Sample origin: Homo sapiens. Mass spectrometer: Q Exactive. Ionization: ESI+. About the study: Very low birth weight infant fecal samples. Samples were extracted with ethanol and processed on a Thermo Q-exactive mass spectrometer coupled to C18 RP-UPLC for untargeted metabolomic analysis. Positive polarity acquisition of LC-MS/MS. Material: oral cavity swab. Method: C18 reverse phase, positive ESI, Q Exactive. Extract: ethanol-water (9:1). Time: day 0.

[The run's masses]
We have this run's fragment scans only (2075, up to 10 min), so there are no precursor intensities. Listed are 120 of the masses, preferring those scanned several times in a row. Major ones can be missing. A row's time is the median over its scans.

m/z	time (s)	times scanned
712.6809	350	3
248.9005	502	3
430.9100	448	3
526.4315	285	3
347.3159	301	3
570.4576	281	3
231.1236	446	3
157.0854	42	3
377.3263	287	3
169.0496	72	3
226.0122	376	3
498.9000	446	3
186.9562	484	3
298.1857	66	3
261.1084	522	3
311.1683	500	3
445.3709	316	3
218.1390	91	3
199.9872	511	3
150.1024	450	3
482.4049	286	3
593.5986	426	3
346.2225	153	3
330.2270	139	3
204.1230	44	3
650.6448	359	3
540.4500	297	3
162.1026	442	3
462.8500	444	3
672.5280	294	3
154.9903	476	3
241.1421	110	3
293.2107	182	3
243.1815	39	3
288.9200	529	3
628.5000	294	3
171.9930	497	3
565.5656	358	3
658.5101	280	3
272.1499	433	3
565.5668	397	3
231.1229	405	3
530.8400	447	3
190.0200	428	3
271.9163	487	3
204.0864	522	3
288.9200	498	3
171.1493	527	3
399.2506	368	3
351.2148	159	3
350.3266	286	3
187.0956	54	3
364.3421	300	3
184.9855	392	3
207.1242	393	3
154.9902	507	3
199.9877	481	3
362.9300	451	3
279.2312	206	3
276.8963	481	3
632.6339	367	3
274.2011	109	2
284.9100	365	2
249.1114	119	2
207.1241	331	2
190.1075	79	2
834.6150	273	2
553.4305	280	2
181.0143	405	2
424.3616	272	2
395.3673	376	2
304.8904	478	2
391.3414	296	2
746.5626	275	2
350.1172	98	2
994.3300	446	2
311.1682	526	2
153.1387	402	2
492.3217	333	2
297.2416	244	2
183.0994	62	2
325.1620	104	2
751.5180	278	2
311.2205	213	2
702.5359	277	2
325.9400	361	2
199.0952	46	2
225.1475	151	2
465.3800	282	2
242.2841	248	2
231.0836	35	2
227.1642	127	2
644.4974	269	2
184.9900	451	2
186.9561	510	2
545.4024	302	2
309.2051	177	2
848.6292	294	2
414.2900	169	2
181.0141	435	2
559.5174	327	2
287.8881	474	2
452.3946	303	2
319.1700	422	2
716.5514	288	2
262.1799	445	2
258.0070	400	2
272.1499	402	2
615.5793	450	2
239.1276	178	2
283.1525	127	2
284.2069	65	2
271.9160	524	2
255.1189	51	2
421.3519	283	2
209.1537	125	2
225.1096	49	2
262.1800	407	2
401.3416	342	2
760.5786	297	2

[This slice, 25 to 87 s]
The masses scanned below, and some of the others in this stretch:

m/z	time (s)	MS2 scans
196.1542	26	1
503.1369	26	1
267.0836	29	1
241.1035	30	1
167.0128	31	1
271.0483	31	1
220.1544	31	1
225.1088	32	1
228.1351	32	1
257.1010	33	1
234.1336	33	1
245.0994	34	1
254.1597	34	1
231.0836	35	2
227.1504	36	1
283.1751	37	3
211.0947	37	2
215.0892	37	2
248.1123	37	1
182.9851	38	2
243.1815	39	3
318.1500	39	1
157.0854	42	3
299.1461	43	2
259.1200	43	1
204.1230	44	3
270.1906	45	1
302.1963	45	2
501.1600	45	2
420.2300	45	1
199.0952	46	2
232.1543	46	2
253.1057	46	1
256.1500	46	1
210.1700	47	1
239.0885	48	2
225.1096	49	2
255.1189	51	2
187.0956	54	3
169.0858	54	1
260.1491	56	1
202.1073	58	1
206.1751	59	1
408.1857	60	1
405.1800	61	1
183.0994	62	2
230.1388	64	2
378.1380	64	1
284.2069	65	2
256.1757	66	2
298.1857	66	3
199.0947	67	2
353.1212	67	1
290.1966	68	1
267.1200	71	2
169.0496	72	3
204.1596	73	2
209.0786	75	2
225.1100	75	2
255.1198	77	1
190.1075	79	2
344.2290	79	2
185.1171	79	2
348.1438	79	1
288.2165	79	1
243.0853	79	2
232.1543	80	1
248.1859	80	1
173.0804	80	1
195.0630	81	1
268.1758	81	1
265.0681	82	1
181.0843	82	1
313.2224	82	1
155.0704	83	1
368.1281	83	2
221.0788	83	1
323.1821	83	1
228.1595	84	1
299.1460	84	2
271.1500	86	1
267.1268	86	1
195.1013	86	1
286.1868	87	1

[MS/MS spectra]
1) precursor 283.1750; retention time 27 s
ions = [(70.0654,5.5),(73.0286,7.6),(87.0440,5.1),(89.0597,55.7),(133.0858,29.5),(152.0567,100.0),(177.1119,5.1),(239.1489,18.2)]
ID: Ion formula C12H27O7+; adduct and structure open. May be an in-source fragment. (p = 1.00)

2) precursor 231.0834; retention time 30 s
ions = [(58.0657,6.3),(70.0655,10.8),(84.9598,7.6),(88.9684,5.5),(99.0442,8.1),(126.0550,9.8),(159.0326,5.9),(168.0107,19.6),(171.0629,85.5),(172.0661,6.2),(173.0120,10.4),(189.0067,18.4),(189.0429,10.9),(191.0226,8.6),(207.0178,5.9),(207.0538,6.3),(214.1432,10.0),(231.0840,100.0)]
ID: Neutral losses: C2H4O2 to 171.0629. No formula scored well. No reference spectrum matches.

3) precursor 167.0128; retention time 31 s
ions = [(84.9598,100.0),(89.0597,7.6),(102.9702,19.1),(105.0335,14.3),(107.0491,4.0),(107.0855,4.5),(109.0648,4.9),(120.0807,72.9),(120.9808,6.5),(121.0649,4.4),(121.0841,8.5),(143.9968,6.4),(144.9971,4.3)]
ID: Likely calcium adduct ion: CaC5H7N2O2+. This scan alone may not settle the call. (p = 0.84)

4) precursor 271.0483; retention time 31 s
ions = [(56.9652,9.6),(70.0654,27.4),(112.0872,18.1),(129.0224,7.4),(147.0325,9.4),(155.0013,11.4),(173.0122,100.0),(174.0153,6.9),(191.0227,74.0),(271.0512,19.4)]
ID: Likely metal adduct ion. (p = 0.67)

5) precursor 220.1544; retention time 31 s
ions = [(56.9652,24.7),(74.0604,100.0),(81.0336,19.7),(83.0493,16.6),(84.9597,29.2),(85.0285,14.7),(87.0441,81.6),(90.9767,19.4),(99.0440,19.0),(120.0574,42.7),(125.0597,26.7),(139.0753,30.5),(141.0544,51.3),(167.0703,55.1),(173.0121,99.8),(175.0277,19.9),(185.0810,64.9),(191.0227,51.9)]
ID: Ion formula C10H22NO4+; adduct and structure open. This scan alone may not settle the call. (p = 0.91)

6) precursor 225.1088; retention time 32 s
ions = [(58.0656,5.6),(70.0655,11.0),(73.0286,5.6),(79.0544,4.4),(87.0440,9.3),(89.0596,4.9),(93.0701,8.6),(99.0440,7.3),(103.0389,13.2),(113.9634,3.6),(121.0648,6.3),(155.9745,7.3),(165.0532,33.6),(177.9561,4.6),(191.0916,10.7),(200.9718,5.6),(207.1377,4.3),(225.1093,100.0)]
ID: Fragments with one fitting formula: 103.0389 C4H7O3+, 89.0596 C4H9O2+, 87.0440 C4H7O2+, 73.0286 C3H5O2+, 58.0656 C3H8N+. No formula scored well. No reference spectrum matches.

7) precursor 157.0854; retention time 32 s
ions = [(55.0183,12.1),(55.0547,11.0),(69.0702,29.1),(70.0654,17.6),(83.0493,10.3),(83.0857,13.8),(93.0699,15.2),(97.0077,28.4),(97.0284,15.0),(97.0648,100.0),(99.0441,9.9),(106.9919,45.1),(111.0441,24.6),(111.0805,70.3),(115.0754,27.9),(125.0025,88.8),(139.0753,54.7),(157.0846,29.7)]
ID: Neutral losses: H2O to 139.0753, C2H2O to 115.0754, CH2O2 to 111.0805, C2H4O2 to 97.0648. Fragments with one fitting formula: 93.0699 C7H9+, 83.0857 C6H11+, 69.0702 C5H9+, 55.0547 C4H7+, 55.0183 C3H3O+. No formula scored well. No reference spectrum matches.

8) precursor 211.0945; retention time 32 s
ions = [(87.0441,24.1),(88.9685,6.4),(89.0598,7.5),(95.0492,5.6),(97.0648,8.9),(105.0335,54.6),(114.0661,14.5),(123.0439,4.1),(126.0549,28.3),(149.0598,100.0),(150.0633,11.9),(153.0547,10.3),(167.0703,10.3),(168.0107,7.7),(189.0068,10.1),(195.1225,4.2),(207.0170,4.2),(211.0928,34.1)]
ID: Ion formula probably C9H16NaO4+. This ion alone may not settle the call.

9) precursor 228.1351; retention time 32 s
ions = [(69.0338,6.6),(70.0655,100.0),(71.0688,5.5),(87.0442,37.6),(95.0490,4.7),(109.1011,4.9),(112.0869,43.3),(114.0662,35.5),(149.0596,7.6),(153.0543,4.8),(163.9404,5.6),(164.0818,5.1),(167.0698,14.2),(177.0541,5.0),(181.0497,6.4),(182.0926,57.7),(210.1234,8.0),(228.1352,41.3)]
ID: Neutral losses: C2H6O to 182.0926. Fragments with one fitting formula: 112.0869 C5H10N3+, 87.0442 C4H7O2+, 70.0655 C4H8N+, 69.0338 C4H5O+. Formula candidates: C10H18N3O3+, score 0.56. Top candidate: [M+H]+ of C10H17N3O3. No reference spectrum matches.

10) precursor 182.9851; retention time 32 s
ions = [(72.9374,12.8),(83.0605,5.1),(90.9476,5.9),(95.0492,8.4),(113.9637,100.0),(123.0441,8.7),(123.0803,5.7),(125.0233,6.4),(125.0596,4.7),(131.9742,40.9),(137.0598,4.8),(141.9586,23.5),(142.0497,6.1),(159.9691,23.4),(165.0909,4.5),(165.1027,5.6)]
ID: Likely iron adduct ion: FeC5H7N2O2+. This scan alone may not settle the call. (p = 0.92)

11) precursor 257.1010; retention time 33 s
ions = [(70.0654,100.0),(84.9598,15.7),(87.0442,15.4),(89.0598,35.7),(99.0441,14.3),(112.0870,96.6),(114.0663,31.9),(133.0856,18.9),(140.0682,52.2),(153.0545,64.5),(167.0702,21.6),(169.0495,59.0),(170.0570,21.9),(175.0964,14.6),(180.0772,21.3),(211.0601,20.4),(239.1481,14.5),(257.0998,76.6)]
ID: Neutral losses: C2H6O to 211.0601. Fragments with one fitting formula: 89.0598 C4H9O2+, 87.0442 C4H7O2+, 70.0654 C4H8N+. No formula scored well. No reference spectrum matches.

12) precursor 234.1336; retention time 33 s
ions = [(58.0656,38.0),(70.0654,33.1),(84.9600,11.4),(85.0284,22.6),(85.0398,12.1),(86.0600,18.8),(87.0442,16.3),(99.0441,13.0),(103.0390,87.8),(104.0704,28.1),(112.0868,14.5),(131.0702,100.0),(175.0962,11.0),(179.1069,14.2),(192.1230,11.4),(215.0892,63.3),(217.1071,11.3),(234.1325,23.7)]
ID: Neutral losses: NH3 to 217.1071, C2H2O to 192.1230. Ion formula probably C10H20NO5+. (p = 0.87)

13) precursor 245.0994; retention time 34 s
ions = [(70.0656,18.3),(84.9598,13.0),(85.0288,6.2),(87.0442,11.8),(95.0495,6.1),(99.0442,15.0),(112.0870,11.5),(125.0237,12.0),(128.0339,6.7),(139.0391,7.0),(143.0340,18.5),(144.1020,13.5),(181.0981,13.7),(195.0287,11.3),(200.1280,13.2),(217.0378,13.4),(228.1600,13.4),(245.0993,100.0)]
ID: Fragments with one fitting formula: 95.0495 C6H7O+, 87.0442 C4H7O2+, 70.0656 C4H8N+. No formula scored well. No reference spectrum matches.

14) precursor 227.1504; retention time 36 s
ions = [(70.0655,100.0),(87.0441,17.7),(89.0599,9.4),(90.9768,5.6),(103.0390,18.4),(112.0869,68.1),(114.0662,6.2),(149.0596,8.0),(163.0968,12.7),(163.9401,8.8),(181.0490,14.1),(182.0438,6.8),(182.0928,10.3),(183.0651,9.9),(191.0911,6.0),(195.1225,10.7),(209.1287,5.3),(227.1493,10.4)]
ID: Neutral losses: C2H7N to 182.0928. Ion formula probably C10H19N4O2+. (p = 0.52)

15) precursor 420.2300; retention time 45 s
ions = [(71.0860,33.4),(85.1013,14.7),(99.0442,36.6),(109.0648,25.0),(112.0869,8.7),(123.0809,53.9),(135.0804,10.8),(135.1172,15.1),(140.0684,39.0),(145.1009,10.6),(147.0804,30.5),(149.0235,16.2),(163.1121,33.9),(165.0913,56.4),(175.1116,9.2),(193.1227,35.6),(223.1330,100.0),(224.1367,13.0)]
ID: Fragments with one fitting formula: 163.1121 C11H15O+, 135.1172 C10H15+, 123.0809 C8H11O+, 99.0442 C5H7O2+, 71.0860 C5H11+. No formula scored well. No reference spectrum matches.

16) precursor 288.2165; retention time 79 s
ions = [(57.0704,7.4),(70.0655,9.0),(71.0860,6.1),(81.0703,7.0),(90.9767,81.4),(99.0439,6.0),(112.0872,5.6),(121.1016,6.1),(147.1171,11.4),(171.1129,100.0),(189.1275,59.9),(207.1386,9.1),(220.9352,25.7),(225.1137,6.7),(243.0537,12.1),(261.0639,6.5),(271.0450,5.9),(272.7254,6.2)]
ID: Ion formula probably C15H30NO4+. This scan alone may not settle the call. Some main peaks are unassigned, so the spectrum may be mixed.

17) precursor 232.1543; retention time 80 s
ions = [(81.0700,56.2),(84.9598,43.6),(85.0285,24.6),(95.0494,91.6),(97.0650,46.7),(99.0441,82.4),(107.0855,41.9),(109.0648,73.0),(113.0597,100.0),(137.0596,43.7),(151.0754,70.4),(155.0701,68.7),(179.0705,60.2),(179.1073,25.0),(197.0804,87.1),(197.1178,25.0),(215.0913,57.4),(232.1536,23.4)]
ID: C11H22NO4+; most likely C11H18O4 as [M+NH4]+. No structure assigned. (p = 0.95)

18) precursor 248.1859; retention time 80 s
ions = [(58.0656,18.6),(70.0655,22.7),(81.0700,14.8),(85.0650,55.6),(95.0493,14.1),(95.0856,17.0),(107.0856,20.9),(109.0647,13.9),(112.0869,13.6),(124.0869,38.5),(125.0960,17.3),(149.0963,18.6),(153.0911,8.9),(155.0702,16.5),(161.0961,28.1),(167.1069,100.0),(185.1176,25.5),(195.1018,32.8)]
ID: Ion formula probably C12H26NO4+. (p = 0.85)

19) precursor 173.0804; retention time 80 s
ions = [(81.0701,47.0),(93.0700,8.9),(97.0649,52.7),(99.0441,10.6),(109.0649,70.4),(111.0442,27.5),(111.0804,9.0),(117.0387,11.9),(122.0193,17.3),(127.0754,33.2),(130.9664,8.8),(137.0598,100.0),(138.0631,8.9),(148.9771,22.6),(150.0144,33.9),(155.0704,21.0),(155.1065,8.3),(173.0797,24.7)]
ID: Ion formula C8H13O4+; adduct and structure open. (p = 0.99)

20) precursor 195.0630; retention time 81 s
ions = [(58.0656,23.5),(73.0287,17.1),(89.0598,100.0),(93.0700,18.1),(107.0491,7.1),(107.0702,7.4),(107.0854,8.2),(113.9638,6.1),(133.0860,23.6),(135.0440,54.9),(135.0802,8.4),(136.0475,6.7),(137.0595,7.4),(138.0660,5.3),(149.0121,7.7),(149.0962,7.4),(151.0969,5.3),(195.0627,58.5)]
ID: Ion formula probably C8H12NaO4+. (p = 0.79)

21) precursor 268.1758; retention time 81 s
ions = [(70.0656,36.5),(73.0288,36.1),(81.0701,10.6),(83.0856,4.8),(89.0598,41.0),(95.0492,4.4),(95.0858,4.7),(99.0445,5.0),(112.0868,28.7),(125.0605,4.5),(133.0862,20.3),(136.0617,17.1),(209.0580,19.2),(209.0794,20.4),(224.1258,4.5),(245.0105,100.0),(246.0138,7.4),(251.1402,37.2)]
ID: Ion formula C11H26NO6+; adduct and structure open. This scan alone may not settle the call.

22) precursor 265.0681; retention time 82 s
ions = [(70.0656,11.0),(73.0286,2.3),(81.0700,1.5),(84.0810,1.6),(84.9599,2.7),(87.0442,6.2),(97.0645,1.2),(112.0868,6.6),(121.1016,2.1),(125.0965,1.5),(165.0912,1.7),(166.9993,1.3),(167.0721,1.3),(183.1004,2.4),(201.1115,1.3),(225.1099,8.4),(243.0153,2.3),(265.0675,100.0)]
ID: Fragments with one fitting formula: 112.0868 C5H10N3+, 87.0442 C4H7O2+, 84.0810 C5H10N+, 73.0286 C3H5O2+, 70.0656 C4H8N+. No formula scored well. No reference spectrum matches.

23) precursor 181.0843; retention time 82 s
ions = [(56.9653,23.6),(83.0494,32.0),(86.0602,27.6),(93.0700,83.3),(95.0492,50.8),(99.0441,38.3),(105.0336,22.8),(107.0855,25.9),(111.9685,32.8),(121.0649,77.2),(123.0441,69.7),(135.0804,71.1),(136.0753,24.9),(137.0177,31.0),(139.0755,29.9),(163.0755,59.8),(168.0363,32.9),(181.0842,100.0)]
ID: Ion formula probably C8H14NaO3+. This scan alone may not settle the call.

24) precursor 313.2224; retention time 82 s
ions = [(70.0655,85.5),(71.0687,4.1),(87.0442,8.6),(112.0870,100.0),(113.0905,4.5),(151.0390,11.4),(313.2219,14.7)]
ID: Fragments with one fitting formula: 87.0442 C4H7O2+, 70.0655 C4H8N+. Formula candidates: C15H29N4O3+, score 0.75. Top candidate: [M+H]+ of C15H28N4O3. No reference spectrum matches.

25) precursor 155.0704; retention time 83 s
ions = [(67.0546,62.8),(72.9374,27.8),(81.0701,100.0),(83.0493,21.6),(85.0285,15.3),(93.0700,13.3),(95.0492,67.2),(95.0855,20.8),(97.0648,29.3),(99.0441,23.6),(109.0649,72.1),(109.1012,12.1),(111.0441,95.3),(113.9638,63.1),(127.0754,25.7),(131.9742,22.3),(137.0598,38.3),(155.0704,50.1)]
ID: Ion formula C8H11O3+; adduct and structure open. (p = 1.00)

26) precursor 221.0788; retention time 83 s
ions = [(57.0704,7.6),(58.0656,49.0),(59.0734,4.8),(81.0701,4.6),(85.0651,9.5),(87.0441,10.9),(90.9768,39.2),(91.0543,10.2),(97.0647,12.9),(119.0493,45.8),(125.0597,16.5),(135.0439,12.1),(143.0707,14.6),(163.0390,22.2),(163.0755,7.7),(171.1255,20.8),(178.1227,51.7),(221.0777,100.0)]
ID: C10H14NaO4+; most likely C10H14O4 as [M+Na]+. No structure assigned.

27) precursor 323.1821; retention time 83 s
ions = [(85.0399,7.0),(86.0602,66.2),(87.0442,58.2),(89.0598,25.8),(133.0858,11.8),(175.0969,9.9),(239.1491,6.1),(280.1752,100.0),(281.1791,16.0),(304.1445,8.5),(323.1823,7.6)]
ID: Neutral losses: HNCO to 280.1752. Fragments with one fitting formula: 89.0598 C4H9O2+, 87.0442 C4H7O2+, 86.0602 C4H8NO+, 85.0399 C3H5N2O+. Formula candidates: C13H27N2O7+, score 0.11. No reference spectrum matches.

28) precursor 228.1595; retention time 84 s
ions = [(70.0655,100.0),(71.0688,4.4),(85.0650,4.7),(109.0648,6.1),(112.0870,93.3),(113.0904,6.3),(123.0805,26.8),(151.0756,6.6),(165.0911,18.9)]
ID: Ion formula C12H22NO3+; adduct and structure open. (p = 1.00)

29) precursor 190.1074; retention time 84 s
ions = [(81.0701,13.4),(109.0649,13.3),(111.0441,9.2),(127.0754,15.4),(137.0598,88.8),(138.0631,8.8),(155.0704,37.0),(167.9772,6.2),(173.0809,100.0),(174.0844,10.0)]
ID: Ion formula C8H16NO4+; adduct and structure open. (p = 1.00)

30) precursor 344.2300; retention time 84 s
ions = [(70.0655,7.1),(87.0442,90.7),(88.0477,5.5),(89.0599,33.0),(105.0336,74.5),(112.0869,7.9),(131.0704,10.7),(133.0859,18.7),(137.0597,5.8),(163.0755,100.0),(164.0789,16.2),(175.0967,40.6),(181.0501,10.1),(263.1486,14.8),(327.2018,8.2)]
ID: Likely heptaethylene glycol, OCCOCCOCCOCCOCCOCCOCCO (C14H30O8, [M+NH4]+). (p = 0.73). Class: Organooxygen compounds.
Candidates for C14H30O8 [M+NH4]+, with the chance of each: heptaethylene glycol, OCCOCCOCCOCCOCCOCCOCCO: 73%; not listed: 27%

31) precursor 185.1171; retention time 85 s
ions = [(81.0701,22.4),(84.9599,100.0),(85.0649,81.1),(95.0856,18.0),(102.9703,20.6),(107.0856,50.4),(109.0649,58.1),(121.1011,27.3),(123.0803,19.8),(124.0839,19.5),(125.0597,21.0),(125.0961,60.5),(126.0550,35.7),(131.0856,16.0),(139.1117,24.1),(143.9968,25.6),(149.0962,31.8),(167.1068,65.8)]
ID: Neutral losses: H2O to 167.1068, 2 H2O to 149.0962, C2H4O2 to 125.0961, CH2O2 + H2O to 121.1011. C10H17O3+; most likely C10H16O3 as [M+H]+. No structure assigned. (p = 0.83)

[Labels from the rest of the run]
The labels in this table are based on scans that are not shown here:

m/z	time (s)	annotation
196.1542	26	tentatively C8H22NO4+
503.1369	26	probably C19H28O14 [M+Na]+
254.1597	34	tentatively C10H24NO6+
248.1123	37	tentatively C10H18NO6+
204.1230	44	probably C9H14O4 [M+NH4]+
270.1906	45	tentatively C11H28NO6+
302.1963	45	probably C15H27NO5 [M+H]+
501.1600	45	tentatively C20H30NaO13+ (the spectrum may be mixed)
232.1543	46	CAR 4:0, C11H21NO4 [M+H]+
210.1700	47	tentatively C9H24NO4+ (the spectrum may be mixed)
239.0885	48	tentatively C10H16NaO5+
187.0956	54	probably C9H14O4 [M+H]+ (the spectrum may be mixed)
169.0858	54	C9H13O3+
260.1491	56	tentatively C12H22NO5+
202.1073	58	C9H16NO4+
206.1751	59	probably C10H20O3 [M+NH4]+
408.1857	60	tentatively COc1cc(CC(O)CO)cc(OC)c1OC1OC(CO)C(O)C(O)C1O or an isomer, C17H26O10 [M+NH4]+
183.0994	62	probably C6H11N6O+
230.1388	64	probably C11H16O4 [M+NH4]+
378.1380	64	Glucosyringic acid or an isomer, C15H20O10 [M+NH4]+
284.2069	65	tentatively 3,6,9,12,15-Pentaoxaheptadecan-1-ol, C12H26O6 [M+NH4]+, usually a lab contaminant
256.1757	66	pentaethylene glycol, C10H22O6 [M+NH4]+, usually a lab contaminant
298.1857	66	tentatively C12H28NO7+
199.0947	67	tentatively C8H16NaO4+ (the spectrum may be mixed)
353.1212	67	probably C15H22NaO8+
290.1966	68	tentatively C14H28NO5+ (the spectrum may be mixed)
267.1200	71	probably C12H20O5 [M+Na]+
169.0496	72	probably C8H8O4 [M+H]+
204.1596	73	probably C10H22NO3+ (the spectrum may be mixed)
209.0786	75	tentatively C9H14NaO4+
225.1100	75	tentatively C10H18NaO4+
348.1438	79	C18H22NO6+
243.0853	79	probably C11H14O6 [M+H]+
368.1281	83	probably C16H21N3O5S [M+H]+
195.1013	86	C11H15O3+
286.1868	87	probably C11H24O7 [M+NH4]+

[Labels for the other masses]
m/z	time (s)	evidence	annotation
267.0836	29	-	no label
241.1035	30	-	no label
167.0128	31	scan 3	probably a calcium adduct ion
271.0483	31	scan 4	probably a metal adduct ion
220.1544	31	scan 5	probably C10H22NO4+
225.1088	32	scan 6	no label
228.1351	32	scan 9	no label
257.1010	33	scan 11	no label
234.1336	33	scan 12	tentatively C10H20NO5+
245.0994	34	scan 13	no label
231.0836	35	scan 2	no label
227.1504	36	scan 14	tentatively C10H19N4O2+
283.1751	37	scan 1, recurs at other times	C12H27O7+ (perhaps background, or a peak's tail)
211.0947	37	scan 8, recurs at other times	tentatively C9H16NaO4+ (perhaps background, or a peak's tail)
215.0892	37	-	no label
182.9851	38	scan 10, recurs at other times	probably an iron adduct ion (perhaps background, or a peak's tail)
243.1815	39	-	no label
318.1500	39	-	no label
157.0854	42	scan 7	no label
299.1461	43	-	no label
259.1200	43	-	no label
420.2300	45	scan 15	no label
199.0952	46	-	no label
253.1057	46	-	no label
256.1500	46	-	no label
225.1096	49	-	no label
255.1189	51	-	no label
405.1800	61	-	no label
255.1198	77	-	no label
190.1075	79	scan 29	C8H16NO4+
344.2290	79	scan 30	likely heptaethylene glycol, C14H30O8 [M+NH4]+, usually a lab contaminant
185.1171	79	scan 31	probably C10H16O3 [M+H]+
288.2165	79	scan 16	tentatively C15H30NO4+ (the spectrum may be mixed)
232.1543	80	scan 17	probably C11H18O4 [M+NH4]+
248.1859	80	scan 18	tentatively C12H26NO4+
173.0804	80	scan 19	C8H13O4+
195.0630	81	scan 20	tentatively C8H12NaO4+
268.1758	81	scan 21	probably C11H26NO6+
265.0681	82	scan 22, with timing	probably [M+Na]+ of the molecule that gives 243.0853 (C11H14O6)
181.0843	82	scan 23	tentatively C8H14NaO3+
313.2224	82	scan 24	no label
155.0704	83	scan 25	C8H11O3+
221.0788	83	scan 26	probably C10H14O4 [M+Na]+
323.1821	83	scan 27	no label
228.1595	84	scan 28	C12H22NO3+
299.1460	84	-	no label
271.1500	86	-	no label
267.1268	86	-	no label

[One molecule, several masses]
- At 79 s, 2 masses probably come from one molecule, C11H14O6: 243.0853 [M+H]+ and 265.0681 [M+Na]+.